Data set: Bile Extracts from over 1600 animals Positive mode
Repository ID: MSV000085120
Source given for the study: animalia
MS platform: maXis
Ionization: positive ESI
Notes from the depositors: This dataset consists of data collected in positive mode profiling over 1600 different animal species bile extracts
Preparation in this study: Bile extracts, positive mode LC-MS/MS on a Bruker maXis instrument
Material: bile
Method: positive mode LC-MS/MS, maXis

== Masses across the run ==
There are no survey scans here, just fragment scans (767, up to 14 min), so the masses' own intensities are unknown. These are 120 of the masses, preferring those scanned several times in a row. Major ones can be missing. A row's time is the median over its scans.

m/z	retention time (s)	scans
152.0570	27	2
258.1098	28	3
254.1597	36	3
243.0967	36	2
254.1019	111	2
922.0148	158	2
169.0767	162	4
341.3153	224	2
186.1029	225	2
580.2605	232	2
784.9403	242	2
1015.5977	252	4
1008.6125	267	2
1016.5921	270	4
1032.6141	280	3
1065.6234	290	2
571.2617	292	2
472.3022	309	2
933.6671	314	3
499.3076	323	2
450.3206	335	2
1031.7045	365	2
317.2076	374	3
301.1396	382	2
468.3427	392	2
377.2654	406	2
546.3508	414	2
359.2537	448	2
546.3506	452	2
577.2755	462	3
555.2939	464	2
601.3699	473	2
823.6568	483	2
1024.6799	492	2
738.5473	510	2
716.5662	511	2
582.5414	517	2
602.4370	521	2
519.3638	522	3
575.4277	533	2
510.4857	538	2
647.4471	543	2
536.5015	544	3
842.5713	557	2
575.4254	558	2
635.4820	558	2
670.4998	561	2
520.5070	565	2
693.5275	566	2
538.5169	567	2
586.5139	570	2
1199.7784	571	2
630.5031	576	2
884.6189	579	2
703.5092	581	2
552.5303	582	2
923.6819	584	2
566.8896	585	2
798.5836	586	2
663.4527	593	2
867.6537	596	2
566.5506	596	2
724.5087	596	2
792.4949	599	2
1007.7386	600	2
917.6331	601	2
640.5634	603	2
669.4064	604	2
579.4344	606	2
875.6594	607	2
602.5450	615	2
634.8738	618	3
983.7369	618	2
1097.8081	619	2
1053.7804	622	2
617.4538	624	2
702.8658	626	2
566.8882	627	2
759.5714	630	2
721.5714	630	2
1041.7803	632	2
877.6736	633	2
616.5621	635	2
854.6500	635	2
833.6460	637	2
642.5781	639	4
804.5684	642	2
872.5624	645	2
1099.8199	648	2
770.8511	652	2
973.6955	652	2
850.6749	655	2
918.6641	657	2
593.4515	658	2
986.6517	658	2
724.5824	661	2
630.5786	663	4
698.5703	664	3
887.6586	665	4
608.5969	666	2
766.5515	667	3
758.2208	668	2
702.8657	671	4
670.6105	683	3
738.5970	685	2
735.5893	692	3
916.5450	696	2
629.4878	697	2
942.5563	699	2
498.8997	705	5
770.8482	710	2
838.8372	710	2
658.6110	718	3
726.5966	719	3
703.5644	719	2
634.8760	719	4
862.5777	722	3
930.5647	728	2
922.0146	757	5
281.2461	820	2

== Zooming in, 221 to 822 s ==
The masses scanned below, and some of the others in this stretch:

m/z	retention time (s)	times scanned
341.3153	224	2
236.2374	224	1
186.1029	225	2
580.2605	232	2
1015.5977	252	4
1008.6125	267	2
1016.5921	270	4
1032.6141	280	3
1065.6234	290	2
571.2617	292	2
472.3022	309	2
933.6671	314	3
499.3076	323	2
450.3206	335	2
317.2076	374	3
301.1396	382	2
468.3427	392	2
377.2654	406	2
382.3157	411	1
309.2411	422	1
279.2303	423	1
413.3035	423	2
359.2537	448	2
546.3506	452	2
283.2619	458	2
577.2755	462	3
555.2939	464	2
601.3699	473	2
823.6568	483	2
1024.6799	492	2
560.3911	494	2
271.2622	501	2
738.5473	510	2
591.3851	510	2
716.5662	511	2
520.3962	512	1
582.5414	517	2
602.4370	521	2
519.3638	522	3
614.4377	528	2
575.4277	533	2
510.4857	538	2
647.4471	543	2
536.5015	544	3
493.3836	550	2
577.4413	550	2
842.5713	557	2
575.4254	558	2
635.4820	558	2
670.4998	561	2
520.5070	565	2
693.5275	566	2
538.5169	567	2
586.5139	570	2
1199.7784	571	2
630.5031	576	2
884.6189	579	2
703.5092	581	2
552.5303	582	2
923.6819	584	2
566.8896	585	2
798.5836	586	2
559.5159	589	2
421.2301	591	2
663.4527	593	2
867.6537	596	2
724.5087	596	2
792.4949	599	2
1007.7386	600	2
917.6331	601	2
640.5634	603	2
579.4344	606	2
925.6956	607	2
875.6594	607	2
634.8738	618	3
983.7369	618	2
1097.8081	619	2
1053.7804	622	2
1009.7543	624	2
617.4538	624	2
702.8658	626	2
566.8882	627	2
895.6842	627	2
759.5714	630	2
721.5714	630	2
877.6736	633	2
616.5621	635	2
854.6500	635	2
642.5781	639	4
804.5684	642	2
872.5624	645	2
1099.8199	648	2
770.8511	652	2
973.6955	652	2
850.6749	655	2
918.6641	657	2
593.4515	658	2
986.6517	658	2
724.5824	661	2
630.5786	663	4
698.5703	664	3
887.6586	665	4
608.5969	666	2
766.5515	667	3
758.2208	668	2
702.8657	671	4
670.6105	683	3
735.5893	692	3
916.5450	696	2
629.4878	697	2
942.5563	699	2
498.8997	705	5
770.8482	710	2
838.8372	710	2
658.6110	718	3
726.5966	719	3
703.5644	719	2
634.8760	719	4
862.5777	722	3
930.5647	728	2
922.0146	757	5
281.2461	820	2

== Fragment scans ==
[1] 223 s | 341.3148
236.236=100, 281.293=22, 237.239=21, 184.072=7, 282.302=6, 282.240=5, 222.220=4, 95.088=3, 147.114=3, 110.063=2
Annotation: Tentative composition C20H41N2O2+.
Peak assignments: 222.220 C15H28N+ (C5H13NO2 lost); 236.236 C16H30N+ (C4H11NO2 lost); 281.293 C18H37N2+ (C2H4O2 lost)

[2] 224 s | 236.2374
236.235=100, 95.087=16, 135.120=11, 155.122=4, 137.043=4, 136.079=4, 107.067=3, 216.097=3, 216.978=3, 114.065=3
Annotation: Tentative composition C16H30N+.

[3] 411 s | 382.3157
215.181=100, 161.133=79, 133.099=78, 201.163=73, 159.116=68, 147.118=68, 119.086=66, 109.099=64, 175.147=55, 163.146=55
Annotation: Low-mass fragments fit 161.133 C12H17+, 147.118 C11H15+, 119.086 C9H11+.

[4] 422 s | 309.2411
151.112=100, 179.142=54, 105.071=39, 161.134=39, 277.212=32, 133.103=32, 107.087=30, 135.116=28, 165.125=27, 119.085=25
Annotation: A weak lead: FA 18:3;O methyl ester, C19H32O3, [M+H]+.
Peak assignments: 105.071 C8H9+; 107.087 C8H11+; 119.085 C9H11+ (C10H22O3 lost); 135.116 C10H15+ (C9H18O3 lost); 151.112 C10H15O+ (C9H18O2 lost); 179.142 C12H19O+ (C7H14O2 lost)

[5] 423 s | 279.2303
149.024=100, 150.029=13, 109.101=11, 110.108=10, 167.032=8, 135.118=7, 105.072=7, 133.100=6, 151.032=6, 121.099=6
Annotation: Tentative composition C18H31O2+. Some main peaks are unassigned, so the spectrum may be mixed.

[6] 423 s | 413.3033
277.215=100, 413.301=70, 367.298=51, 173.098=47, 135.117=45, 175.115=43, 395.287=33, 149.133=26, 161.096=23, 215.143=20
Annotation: Mass differences fit CH2O2 to 367.298. Low-mass fragments fit 149.133 C11H17+, 135.117 C10H15+.

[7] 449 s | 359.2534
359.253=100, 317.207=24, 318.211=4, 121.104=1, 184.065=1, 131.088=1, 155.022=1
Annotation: C21H36NaO3+; most likely C21H36O3 as [M+Na]+. No structure assigned. A better scan would help confirm this.
Peak assignments: 317.207 C18H30NaO3+ (C3H6 lost); 359.253 C21H36NaO3+ precursor

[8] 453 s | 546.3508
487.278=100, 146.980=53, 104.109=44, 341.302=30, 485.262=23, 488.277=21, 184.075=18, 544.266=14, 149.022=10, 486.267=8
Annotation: A weak lead: LPC 18:0, C26H54NO7P, [M+Na]+.

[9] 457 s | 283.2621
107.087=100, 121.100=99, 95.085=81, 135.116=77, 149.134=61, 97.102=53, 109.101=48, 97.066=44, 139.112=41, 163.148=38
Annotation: C18H35O2+; most likely C18H34O2 as [M+H]+. No structure assigned.
Peak assignments: 95.085 C7H11+ (C11H24O2 lost); 97.066 C6H9O+ (C12H26O lost); 97.102 C7H13+ (C11H22O2 lost); 107.087 C8H11+; 109.101 C8H13+ (C10H22O2 lost); 121.100 C9H13+; 135.116 C10H15+; 139.112 C9H15O+ (C9H20O lost)

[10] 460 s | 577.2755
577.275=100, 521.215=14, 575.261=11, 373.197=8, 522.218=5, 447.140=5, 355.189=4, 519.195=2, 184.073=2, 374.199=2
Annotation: C32H42NaO8+; most likely C32H42O8 as [M+Na]+. No structure assigned.
Peak assignments: 447.140 C24H24NaO7+ (C8H18O lost); 519.195 C28H32NaO8+ (C4H10 lost); 521.215 C28H34NaO8+ (C4H8 lost); 577.275 C32H42NaO8+ precursor

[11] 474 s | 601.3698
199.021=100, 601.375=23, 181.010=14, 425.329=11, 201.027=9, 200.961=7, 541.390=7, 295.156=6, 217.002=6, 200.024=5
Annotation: Tentative composition C33H54NaO8+.
Peak assignments: 181.010 C6H6NaO5+; 199.021 C6H8NaO6+; 295.156 C16H23O5+; 425.329 C25H45O5+ (C8H9NaO3 lost); 601.375 C33H54NaO8+ precursor

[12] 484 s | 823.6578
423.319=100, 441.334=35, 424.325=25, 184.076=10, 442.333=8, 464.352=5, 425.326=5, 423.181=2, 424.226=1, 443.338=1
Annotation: The ion is C54H88NaO4+. A better scan would help confirm this. Some main peaks are unassigned, so the spectrum may be mixed.

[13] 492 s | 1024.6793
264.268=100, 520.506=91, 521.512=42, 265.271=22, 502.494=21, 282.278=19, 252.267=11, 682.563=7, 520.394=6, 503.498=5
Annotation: [M+H]+ of C52H97NO18; a weak lead is iGb3Cer d18:1/16:0, CCCCCCCCCCCCCC=CC(O)C(COC1OC(CO)C(OC2OC(CO)C(O)C(OC3OC(CO)C(O)C(O)C3O)C2O)C(O)C1O)NC(=O)CCCCCCCCCCCCCCC or something close to it. Some main peaks are unassigned, so the spectrum may be mixed.

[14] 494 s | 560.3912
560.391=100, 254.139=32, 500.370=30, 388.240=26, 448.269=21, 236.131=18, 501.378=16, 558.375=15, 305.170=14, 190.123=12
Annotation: C31H55NNaO6+; most likely C31H55NO6 as [M+Na]+. No structure assigned.
Peak assignments: 190.123 C12H16NO+; 254.139 C13H20NO4+; 305.170 C16H26NaO4+; 448.269 C23H39NNaO6+ (C8H16 lost); 500.370 C29H51NNaO4+ (C2H4O2 lost); 560.391 C31H55NNaO6+ precursor

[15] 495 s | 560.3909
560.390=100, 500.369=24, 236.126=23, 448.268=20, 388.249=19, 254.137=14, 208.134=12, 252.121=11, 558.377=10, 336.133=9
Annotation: C31H55NNaO6+; most likely C31H55NO6 as [M+Na]+. No structure assigned.
Peak assignments: 208.134 C12H18NO2+; 236.126 C11H19NNaO3+; 448.268 C23H39NNaO6+ (C8H16 lost); 500.369 C29H51NNaO4+ (C2H4O2 lost); 560.390 C31H55NNaO6+ precursor

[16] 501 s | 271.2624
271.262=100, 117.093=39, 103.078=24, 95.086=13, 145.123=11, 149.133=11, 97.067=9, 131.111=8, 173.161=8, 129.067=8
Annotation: The ion is C17H35O2+.

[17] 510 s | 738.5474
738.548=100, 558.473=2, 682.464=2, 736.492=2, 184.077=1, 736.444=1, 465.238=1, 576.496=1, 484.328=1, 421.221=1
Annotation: Tentative composition C42H77NO7P+. A better scan would help confirm this.

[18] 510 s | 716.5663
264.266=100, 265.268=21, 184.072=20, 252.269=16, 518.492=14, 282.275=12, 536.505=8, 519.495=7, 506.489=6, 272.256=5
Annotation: The ion is C40H78NO9+. Some main peaks are unassigned, so the spectrum may be mixed.

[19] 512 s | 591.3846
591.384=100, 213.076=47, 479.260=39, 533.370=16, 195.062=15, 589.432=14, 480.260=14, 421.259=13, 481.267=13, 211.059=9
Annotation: Tentative composition C32H56NaO8+. The call may need more than this one scan.
Peak assignments: 195.062 C8H12NaO4+; 211.059 C10H11O5+; 213.076 C10H13O5+; 479.260 C24H40NaO8+ (C8H16 lost); 591.384 C32H56NaO8+ precursor

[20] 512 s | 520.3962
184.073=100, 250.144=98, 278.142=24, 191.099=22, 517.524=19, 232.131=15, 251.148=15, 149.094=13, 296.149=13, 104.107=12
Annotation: Low-mass fragments fit 104.107 C5H14NO+.

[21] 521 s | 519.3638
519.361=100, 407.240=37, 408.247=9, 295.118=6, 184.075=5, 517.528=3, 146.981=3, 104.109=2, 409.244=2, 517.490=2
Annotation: C29H52NaO6+; most likely C29H52O6 as [M+Na]+. No structure assigned. A better scan would help confirm this.
Peak assignments: 407.240 C21H36NaO6+ (C8H16 lost); 519.361 C29H52NaO6+ precursor

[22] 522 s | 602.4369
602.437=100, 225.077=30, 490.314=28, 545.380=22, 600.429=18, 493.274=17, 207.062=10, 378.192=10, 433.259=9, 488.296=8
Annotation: Formula candidates: C36H60NO6+, score 0.17.

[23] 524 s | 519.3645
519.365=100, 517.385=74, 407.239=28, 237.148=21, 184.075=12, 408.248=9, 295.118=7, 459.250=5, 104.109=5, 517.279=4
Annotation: Tentative composition C29H52NaO6+. A better scan would help confirm this.

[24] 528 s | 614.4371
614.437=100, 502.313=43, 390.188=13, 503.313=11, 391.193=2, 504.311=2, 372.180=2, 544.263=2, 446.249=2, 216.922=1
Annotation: Formula candidates: C30H65NO9P+, score 0.17.

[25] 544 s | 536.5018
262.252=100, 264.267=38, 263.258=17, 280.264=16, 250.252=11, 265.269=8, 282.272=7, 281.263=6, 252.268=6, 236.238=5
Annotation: A weak lead: Cer 34:2;O2, C34H65NO3, [M+H]+.
Peak assignments: 236.238 C16H30N+; 250.252 C17H32N+; 252.268 C17H34N+; 262.252 C18H32N+; 264.267 C18H34N+; 280.264 C18H34NO+

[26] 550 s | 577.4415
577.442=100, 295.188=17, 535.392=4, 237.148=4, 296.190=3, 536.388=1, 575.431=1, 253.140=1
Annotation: Tentative composition C35H61O6+. A better scan would help confirm this.
Peak assignments: 237.148 C14H21O3+; 295.188 C17H27O4+; 577.442 C35H61O6+ precursor

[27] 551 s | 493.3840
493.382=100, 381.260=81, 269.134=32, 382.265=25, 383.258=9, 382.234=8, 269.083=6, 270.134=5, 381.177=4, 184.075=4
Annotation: Formula candidates: C25H53N2O7+, score 0.20.

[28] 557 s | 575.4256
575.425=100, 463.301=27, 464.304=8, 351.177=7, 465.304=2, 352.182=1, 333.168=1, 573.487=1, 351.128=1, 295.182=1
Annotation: Tentative composition C33H60NaO6+. A better scan would help confirm this.
Structure candidates for C33H60O6 [M+Na]+, most likely first: 9% tris(2-ethylhexyl) cyclohexane-1,2,4-tricarboxylate, CCCCC(CC)COC(=O)C1CCC(C(=O)OCC(CC)CCCC)C(C(=O)OCC(CC)CCCC)C1; 4% tris(2-ethylhexyl) cyclohexane-1,3,5-tricarboxylate, CCCCC(CC)COC(=O)C1CC(C(=O)OCC(CC)CCCC)CC(C(=O)OCC(CC)CCCC)C1; 4% tris(6-methylheptyl) cyclohexane-1,2,4-tricarboxylate, CC(C)CCCCCOC(=O)C1CCC(C(=O)OCCCCCC(C)C)C(C(=O)OCCCCCC(C)C)C1; 3% tris(6-methylheptyl) cyclohexane-1,3,5-tricarboxylate, CC(C)CCCCCOC(=O)C1CC(C(=O)OCCCCCC(C)C)CC(C(=O)OCCCCCC(C)C)C1; 3% tris(2-ethylhexyl) cyclohexane-1,2,3-tricarboxylate, CCCCC(CC)COC(=O)C1CCCC(C(=O)OCC(CC)CCCC)C1C(=O)OCC(CC)CCCC; 77% none of these
Peak assignments: 351.177 C17H28NaO6+; 463.301 C25H44NaO6+ (C8H16 lost); 575.425 C33H60NaO6+ precursor

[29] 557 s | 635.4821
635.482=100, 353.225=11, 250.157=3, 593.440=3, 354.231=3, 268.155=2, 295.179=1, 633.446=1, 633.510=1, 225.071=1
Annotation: Tentative composition C36H68NaO7+. A better scan would help confirm this.

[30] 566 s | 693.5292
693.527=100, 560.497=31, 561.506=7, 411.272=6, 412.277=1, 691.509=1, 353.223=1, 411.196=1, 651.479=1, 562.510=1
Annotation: Likely inorganic or metal-containing ion. A better scan would help confirm this.

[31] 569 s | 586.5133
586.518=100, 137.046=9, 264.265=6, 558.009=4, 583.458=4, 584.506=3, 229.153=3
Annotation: Tentative composition C38H68NO3+. A better scan would help confirm this.

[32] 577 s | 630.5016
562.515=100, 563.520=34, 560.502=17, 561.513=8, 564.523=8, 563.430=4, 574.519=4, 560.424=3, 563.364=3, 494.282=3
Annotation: Likely inorganic or metal-containing ion.

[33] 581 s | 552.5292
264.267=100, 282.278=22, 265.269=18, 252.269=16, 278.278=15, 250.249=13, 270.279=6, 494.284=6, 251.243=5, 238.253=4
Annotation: A weak lead: Cer 35:1;O2, C35H69NO3, [M+H]+. A better scan would help confirm this.
Peak assignments: 238.253 C16H32N+; 252.269 C17H34N+; 264.267 C18H34N+; 270.279 C17H36NO+; 282.278 C18H36NO+

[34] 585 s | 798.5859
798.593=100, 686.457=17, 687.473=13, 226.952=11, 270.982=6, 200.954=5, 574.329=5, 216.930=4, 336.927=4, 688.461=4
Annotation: Tentative composition C48H80NO8+. Another ion of the same compound would help confirm this.

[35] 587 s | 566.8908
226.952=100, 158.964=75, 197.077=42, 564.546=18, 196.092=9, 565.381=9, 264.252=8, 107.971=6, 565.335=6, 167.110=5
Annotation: Likely salt cluster ion.

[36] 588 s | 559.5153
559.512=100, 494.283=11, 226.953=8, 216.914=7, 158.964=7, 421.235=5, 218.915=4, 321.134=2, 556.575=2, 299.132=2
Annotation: Likely inorganic or metal-containing ion. A better scan would help confirm this.

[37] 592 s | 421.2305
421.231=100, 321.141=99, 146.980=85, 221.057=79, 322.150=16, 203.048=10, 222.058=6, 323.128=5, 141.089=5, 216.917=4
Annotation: The ion is C18H39NaO7P+.

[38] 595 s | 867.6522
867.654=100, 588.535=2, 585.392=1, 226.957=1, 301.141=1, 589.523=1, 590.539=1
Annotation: Tentative composition C49H92N2O8P+.
Peak assignments: 585.392 C32H58O7P+; 588.535 C38H70NO3+; 867.654 C49H92N2O8P+ precursor

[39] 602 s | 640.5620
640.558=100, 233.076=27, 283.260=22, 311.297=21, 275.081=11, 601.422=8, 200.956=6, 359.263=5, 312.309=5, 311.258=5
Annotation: Tentative composition C40H75NNaO3+. Another ion of the same compound would help confirm this.

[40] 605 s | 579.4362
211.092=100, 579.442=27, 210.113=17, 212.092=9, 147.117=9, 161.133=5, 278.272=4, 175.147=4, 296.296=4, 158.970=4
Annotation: Formula candidates: C33H59N2O6+, score 0.36. Low-mass fragments fit 161.133 C12H17+, 147.117 C11H15+.

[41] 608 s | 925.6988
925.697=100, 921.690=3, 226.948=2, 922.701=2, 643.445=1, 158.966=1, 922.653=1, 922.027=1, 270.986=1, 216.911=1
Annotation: Tentative composition C52H98N2O9P+. A better scan would help confirm this.

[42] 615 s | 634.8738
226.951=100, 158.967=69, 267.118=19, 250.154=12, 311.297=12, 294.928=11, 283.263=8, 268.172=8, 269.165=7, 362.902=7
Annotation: Likely salt cluster ion.

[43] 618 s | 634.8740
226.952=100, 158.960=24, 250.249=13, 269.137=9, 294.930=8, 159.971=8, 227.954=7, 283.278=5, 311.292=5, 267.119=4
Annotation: Likely salt cluster ion. A better scan would help confirm this.

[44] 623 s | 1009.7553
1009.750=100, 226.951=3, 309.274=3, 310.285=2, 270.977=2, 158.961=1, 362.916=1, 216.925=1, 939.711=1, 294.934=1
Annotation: Tentative composition C56H106NaO13+. Another ion of the same compound would help confirm this.

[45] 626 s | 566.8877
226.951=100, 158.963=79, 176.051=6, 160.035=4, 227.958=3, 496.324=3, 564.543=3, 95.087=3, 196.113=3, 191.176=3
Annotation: Likely salt cluster ion.

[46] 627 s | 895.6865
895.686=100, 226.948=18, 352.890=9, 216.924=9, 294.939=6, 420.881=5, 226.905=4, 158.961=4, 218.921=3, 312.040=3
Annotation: Tentative composition C51H96N2O8P+.

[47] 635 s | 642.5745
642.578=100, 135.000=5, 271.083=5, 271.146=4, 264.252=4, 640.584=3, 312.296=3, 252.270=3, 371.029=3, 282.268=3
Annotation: Tentative composition C42H76NO3+. A better scan would help confirm this.

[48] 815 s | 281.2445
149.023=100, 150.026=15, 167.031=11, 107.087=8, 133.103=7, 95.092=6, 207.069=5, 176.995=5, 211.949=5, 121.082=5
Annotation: Tentative composition C18H33O2+. The call may need more than this one scan. Some main peaks are unassigned, so the spectrum may be mixed.

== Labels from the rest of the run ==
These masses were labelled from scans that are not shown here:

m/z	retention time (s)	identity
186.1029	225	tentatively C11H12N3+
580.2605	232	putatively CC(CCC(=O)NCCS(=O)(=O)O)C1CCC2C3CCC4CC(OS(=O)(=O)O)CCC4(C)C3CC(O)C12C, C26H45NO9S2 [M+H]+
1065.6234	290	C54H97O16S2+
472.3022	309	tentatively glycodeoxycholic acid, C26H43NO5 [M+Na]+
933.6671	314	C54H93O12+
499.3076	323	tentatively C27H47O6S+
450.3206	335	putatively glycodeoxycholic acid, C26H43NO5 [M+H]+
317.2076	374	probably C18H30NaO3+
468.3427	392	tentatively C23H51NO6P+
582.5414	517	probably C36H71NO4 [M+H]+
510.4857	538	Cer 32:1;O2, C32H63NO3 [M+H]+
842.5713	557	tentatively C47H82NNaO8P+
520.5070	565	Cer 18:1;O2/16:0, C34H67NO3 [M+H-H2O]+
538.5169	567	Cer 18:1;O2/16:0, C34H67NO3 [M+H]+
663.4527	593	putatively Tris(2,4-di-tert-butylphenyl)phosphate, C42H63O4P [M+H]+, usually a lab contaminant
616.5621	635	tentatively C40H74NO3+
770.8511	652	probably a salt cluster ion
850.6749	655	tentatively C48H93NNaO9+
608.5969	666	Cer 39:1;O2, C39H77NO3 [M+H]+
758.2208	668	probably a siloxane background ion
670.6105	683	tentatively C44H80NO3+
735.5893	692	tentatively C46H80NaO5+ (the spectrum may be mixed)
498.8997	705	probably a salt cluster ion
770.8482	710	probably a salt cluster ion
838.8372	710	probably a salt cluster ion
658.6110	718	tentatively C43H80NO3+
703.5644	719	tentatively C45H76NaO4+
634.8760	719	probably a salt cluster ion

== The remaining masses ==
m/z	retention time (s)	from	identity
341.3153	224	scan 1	tentatively C20H41N2O2+
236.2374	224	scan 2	tentatively C16H30N+
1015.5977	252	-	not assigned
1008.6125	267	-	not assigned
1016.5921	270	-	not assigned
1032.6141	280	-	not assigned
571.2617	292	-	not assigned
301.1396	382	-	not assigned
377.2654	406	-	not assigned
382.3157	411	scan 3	not assigned
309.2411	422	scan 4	tentatively FA 18:3;O methyl ester, C19H32O3 [M+H]+
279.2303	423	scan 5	tentatively C18H31O2+ (the spectrum may be mixed)
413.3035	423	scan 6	not assigned
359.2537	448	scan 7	probably C21H36O3 [M+Na]+
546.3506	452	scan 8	tentatively LPC 18:0, C26H54NO7P [M+Na]+
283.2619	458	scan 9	probably C18H34O2 [M+H]+
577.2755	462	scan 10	probably C32H42O8 [M+Na]+
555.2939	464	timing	probably [M+H]+ of the molecule that gives 577.2755 (C32H42O8)
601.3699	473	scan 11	tentatively C33H54NaO8+
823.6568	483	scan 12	probably C54H88NaO4+ (the spectrum may be mixed)
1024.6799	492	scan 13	tentatively iGb3Cer d18:1/16:0 or an isomer, C52H97NO18 [M+H]+ (the spectrum may be mixed)
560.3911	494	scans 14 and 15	probably C31H55NO6 [M+Na]+
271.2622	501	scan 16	probably C17H35O2+
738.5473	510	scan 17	tentatively C42H77NO7P+
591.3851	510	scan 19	tentatively C32H56NaO8+
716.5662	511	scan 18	probably C40H78NO9+ (the spectrum may be mixed)
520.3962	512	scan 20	not assigned
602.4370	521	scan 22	not assigned
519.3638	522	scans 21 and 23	probably C29H52O6 [M+Na]+
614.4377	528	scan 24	not assigned
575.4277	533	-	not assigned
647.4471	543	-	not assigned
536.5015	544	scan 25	tentatively Cer 34:2;O2, C34H65NO3 [M+H]+
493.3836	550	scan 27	not assigned
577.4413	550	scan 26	tentatively C35H61O6+
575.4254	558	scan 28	tentatively C33H60NaO6+
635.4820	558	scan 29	tentatively C36H68NaO7+
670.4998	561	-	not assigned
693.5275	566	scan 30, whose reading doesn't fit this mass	not assigned
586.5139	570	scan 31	tentatively C38H68NO3+
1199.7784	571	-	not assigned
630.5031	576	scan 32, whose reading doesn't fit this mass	not assigned
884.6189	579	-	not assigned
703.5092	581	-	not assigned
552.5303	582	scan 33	tentatively Cer 35:1;O2, C35H69NO3 [M+H]+
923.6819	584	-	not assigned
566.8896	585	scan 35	probably a salt cluster ion
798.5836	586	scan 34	tentatively C48H80NO8+
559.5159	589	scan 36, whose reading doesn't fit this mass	not assigned
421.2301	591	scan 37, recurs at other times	probably C18H39NaO7P+ (perhaps background, or a peak's tail)
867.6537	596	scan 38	tentatively C49H92N2O8P+
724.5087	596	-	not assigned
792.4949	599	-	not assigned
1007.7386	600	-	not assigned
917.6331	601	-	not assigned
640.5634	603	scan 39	tentatively C40H75NNaO3+
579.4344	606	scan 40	not assigned
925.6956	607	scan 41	tentatively C52H98N2O9P+
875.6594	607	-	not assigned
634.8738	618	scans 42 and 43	probably a salt cluster ion
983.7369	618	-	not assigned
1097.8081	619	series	probably an ethoxylated polymer, in a series 44.026 Da apart in neutral mass
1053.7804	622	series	probably an ethoxylated polymer, in a series 44.026 Da apart in neutral mass
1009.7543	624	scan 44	tentatively C56H106NaO13+, in a PEG-type series, so probably a contaminant
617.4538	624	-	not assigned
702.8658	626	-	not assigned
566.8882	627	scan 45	probably a salt cluster ion
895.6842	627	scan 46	tentatively C51H96N2O8P+
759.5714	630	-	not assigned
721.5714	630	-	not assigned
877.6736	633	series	probably an ethoxylated polymer, in a series 44.026 Da apart in neutral mass
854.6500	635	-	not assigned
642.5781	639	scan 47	tentatively C42H76NO3+
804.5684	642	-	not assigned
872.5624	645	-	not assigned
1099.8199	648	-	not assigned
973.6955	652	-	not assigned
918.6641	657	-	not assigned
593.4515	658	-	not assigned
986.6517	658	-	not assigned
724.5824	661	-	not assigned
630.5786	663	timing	probably [M+Na]+ of the molecule that gives 608.5969 (Cer 39:1;O2)
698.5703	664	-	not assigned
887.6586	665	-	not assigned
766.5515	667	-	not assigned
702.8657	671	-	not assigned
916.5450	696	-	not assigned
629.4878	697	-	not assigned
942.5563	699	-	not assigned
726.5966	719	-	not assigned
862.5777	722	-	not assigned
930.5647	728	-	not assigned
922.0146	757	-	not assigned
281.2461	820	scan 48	tentatively C18H33O2+ (the spectrum may be mixed)

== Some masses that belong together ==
- At 462 s, 2 masses probably come from one molecule, C32H42O8: 577.2755 [M+Na]+ and 555.2939 [M+H]+.
- At 666 s, 2 masses probably come from one molecule, Cer 39:1;O2 (C39H77NO3): 608.5969 [M+H]+ and 630.5786 [M+Na]+.